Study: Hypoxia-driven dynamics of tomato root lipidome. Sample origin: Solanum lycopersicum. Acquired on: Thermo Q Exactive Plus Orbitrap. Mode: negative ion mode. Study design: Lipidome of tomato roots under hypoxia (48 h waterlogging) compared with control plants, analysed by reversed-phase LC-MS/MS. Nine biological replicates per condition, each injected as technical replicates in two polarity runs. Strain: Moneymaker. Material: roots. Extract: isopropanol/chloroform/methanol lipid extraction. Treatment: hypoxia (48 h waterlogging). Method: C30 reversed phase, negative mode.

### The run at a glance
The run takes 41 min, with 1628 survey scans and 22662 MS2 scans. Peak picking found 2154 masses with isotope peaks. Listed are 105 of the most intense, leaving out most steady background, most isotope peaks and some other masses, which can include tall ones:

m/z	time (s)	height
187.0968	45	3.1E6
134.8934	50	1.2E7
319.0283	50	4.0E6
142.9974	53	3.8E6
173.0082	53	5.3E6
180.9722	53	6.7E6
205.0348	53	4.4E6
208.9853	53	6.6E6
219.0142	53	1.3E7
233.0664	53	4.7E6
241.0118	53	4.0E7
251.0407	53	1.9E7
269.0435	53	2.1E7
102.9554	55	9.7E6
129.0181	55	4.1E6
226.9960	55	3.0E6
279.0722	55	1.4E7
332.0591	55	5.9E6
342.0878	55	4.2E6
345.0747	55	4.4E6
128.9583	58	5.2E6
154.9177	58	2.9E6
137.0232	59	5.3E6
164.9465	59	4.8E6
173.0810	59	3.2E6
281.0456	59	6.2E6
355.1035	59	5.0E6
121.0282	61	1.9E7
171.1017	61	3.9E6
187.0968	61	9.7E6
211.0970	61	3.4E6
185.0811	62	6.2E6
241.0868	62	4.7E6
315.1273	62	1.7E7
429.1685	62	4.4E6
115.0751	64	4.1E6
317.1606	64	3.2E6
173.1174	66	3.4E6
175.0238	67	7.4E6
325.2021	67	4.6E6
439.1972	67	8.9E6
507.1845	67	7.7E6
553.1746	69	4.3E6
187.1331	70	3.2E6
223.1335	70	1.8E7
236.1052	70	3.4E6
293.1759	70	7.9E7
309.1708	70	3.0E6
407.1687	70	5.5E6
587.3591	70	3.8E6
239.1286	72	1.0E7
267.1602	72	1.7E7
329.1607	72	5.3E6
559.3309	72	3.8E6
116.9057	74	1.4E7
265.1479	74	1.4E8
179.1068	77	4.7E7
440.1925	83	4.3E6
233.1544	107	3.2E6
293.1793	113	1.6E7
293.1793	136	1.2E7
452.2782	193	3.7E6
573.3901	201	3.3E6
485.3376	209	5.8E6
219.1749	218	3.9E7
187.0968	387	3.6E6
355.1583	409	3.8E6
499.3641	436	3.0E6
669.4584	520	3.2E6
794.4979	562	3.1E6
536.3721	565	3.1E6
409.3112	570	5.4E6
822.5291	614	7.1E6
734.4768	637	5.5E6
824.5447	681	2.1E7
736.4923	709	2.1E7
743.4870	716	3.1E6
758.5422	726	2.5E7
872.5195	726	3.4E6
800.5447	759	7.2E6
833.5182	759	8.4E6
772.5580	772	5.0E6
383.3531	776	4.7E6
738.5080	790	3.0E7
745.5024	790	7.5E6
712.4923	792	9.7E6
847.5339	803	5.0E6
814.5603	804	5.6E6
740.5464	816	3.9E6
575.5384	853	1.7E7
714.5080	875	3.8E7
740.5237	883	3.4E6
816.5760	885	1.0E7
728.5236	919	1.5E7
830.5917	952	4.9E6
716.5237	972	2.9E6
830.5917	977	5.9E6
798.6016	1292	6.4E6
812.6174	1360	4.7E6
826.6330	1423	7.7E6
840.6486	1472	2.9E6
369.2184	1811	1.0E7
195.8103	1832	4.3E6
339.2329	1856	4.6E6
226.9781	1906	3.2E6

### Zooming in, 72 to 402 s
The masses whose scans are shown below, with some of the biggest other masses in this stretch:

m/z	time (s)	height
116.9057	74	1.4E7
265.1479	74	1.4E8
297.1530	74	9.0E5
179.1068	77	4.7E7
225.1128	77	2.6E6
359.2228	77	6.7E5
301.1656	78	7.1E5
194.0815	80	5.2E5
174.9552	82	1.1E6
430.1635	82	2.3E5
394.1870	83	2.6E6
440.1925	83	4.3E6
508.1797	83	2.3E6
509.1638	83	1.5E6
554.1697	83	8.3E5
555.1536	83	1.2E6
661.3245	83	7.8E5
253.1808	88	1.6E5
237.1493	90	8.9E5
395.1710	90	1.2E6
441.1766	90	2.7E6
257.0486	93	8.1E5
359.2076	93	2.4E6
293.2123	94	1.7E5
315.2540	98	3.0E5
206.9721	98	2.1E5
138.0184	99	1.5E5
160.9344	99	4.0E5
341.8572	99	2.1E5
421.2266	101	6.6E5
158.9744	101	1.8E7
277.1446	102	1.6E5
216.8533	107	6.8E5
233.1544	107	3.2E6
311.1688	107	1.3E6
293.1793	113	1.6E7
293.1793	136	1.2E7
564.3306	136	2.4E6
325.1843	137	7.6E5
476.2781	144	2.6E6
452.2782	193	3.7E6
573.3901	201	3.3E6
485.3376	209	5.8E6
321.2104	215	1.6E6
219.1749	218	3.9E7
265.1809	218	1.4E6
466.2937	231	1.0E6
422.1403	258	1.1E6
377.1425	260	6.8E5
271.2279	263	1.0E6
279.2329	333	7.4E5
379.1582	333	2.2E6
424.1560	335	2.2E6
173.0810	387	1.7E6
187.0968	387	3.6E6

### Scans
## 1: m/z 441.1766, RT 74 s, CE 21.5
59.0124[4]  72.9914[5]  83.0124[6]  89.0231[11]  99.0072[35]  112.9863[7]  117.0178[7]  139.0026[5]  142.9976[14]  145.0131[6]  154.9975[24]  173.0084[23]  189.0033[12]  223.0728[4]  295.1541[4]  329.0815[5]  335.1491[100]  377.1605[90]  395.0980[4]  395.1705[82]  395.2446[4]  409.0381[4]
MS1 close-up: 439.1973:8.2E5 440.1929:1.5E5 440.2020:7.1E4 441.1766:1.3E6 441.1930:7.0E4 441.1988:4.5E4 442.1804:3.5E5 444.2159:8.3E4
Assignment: Tentative composition C21H29O10-. (p = 0.89)

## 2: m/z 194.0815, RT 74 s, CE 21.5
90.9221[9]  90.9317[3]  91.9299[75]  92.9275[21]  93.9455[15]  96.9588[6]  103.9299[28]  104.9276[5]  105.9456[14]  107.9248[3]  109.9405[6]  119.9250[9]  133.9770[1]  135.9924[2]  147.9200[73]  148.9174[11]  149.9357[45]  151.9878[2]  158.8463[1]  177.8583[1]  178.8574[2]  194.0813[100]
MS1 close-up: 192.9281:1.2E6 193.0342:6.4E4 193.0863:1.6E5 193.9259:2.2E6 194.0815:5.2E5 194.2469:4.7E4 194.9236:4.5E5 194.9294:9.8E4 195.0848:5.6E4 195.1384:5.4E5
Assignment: Reads as inorganic or metal-containing ion. (p = 0.80) The spectrum may be mixed.

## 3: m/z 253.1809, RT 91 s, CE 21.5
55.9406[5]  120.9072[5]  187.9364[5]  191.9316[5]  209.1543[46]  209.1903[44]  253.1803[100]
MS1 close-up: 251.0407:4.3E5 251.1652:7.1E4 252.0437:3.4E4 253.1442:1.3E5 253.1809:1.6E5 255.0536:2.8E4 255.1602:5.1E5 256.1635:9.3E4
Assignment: Assigned ions: 209.1903 C14H25O-, 209.1543 C13H21O2-. Composition C15H25O3-; not identified further. (p = 0.99)

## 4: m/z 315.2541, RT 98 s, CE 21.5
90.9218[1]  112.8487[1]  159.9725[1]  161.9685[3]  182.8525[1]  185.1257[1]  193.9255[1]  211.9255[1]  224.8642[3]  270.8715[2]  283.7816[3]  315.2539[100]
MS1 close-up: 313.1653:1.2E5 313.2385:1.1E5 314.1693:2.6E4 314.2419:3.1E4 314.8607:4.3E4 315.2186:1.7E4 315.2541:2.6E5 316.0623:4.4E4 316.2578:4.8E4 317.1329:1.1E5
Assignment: Tentative composition C18H35O4-.

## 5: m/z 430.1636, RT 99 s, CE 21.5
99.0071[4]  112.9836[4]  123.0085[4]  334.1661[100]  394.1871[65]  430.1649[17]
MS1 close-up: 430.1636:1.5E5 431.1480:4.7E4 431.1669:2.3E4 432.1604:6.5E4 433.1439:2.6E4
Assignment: Tentative composition C20H29ClNO7-. This ion alone may not settle the call. (p = 0.76)

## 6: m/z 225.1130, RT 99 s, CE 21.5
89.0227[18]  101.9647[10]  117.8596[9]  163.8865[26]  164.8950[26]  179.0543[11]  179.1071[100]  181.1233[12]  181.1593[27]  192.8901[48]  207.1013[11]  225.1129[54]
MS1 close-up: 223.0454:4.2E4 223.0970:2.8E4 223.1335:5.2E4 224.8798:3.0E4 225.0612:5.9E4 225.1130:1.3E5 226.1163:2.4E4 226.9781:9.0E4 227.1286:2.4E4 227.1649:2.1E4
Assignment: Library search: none. No confident formula. Precursor loses H2O to 207.1013, CO2 to 181.1233, CH2O2 to 179.1071.

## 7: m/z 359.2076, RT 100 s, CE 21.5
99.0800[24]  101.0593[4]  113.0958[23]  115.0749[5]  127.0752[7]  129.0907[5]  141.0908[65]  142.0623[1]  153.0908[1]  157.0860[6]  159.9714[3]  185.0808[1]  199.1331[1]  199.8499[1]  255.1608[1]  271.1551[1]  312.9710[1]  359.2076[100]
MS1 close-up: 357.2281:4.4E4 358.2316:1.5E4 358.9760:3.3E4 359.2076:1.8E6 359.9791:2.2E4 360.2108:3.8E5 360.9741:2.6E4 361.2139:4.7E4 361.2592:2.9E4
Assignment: Tentative composition C18H31O7-.

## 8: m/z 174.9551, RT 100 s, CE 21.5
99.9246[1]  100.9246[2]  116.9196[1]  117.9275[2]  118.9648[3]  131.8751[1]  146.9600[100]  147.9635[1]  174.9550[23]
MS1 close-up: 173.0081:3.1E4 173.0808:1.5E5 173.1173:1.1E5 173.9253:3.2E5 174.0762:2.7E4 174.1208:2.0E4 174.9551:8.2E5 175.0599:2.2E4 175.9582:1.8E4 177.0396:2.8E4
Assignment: Reads as inorganic or metal-containing ion. (p = 0.80)

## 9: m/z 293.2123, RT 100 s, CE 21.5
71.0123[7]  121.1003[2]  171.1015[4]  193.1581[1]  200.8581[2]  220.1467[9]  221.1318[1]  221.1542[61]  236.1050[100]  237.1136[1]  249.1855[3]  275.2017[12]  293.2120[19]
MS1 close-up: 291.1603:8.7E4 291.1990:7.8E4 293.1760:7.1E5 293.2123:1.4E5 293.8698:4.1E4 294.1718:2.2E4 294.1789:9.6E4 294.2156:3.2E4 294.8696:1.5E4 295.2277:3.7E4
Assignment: Composition C18H29O3-; not identified further. A better scan would help confirm this. The spectrum may be mixed.

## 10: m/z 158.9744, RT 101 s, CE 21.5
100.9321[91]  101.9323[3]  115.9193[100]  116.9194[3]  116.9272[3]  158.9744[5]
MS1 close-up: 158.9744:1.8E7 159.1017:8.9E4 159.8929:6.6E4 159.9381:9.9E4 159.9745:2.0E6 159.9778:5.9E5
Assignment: Reads as inorganic or metal-containing ion. (p = 0.80)

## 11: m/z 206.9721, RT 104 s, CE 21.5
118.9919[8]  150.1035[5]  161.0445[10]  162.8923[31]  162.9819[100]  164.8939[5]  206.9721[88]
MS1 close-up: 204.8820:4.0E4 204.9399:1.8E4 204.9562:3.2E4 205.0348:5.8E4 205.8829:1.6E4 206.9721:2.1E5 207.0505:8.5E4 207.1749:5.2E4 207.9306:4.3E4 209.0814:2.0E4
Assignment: Reads as inorganic or metal-containing ion. (p = 0.80)

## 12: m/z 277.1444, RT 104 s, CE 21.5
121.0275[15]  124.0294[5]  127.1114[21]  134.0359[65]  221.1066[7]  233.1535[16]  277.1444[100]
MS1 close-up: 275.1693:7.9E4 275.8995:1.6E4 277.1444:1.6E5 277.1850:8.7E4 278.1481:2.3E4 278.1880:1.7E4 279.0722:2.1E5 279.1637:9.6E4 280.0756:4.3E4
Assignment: Tentative composition C16H21O4-. A better scan would help confirm this.

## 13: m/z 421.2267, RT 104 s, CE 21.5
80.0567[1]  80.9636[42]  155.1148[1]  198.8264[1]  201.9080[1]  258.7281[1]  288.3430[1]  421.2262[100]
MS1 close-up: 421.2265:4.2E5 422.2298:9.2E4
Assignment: Tentatively Docusate, CCCCC(CC)COC(=O)CC(C(=O)OCC(CC)CCCC)S(=O)(=O)O (C20H38O7S, [M-H]-).

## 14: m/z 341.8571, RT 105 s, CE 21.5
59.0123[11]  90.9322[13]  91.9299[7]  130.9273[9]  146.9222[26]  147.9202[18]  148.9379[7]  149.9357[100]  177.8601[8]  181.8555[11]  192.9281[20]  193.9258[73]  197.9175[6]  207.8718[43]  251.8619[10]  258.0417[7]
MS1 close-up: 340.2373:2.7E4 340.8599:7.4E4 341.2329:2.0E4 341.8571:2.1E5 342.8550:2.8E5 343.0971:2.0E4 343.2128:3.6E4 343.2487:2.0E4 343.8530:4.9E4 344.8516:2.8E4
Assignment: Reads as inorganic or metal-containing ion. (p = 0.80)

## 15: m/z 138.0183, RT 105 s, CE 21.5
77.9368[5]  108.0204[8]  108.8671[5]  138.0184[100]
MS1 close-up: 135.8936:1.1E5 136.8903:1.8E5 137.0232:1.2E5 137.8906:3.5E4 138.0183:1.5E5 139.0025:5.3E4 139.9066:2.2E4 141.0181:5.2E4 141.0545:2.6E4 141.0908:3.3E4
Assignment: Reads as inorganic or metal-containing ion. A better scan would help confirm this. (p = 0.78)

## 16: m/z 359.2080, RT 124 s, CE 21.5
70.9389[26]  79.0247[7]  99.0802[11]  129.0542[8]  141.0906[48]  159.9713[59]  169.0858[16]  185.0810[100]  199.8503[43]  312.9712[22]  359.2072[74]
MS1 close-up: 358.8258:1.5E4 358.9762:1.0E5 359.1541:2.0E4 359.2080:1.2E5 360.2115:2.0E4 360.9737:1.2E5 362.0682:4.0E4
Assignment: Tentative composition C18H31O7-. A better scan would help confirm this. The spectrum may be mixed.

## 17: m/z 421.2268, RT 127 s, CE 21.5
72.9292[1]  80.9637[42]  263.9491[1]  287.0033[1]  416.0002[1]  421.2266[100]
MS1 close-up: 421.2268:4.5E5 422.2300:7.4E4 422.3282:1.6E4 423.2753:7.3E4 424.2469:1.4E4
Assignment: Tentative composition C20H37O7S-.

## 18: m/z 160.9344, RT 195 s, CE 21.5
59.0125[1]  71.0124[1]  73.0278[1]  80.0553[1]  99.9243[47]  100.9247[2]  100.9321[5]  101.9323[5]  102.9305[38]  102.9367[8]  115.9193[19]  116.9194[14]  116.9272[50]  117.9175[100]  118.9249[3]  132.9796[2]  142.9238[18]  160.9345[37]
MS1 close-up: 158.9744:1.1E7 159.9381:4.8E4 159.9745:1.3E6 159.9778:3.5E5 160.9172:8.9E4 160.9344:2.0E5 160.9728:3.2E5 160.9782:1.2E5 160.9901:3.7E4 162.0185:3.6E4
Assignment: Reads as inorganic or metal-containing ion. (p = 0.80) The spectrum may be mixed.

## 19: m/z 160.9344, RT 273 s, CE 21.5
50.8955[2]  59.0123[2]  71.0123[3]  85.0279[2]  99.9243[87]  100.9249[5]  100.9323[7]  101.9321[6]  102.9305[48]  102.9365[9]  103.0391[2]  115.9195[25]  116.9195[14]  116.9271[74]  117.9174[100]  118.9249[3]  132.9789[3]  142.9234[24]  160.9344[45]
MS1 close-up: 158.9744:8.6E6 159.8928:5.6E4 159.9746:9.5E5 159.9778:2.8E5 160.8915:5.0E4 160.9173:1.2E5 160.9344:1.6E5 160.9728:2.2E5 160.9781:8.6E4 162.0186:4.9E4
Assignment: Reads as inorganic or metal-containing ion. (p = 0.80) The spectrum may be mixed.

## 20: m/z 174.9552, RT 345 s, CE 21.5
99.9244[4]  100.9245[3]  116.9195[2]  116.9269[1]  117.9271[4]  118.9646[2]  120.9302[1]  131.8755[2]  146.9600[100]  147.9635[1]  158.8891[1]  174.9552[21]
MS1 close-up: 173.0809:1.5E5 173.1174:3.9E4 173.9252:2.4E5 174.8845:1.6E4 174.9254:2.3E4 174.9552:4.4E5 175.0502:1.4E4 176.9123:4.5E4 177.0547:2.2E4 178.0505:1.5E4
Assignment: Reads as inorganic or metal-containing ion. (p = 0.80)

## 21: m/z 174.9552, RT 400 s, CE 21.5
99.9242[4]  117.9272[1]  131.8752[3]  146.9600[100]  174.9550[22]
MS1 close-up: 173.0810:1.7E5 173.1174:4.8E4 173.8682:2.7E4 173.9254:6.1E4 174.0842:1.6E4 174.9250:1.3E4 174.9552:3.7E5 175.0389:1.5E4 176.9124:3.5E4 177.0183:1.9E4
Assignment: Reads as inorganic or metal-containing ion. (p = 0.80)

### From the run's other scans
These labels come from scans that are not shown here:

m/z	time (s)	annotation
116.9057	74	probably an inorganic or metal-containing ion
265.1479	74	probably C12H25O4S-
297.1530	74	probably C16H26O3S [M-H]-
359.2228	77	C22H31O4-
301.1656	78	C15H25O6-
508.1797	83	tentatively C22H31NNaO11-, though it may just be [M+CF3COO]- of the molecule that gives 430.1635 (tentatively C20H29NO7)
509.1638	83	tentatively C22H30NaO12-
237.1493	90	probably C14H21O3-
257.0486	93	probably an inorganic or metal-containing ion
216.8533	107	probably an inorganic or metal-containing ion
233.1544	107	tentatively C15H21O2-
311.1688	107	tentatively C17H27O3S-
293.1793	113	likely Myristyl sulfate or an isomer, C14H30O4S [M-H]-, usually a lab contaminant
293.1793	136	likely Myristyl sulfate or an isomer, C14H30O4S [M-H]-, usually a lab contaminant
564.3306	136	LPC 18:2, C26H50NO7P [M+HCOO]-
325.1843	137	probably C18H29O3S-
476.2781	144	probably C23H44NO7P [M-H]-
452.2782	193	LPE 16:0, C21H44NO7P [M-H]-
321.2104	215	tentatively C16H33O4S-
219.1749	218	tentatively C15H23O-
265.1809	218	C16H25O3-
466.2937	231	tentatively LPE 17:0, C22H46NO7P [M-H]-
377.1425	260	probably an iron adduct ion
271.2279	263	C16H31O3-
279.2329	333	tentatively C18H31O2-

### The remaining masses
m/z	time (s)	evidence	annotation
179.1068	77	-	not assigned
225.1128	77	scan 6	not assigned
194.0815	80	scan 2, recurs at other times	probably an inorganic or metal-containing ion (perhaps background, or a peak's tail)
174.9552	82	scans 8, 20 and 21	probably an inorganic or metal-containing ion
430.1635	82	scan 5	tentatively C20H29ClNO7-, which with 394.1870 and 440.1925 fits [M+Cl]- of C20H29NO7
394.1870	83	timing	probably [M-H]- of the molecule that gives 430.1635 (tentatively C20H29NO7)
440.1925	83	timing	probably [M+HCOO]- of the molecule that gives 430.1635 (tentatively C20H29NO7)
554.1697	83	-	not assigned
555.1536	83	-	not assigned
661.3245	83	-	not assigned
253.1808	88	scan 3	C15H25O3-
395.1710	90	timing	probably an in-source fragment of the molecule that gives 441.1766 (tentatively C21H29O10-)
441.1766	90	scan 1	tentatively C21H29O10-
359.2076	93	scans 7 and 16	tentatively C18H31O7-
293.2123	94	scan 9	probably C18H29O3- (the spectrum may be mixed)
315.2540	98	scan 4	tentatively C18H35O4-
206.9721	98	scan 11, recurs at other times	probably an inorganic or metal-containing ion (perhaps background, or a peak's tail)
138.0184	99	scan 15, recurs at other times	probably an inorganic or metal-containing ion (perhaps background, or a peak's tail)
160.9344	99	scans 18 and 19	probably an inorganic or metal-containing ion
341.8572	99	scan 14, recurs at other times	probably an inorganic or metal-containing ion (perhaps background, or a peak's tail)
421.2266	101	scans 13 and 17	tentatively Docusate, C20H38O7S [M-H]-, usually a lab contaminant
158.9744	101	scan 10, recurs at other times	probably an inorganic or metal-containing ion (perhaps background, or a peak's tail)
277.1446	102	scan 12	tentatively C16H21O4-
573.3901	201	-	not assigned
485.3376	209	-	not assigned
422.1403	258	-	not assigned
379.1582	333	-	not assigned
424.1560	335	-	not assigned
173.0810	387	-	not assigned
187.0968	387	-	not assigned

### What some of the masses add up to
- At 82 s, 3 masses probably come from one molecule, C20H29NO7: 430.1635 [M+Cl]-, 394.1870 [M-H]- and 440.1925 [M+HCOO]-.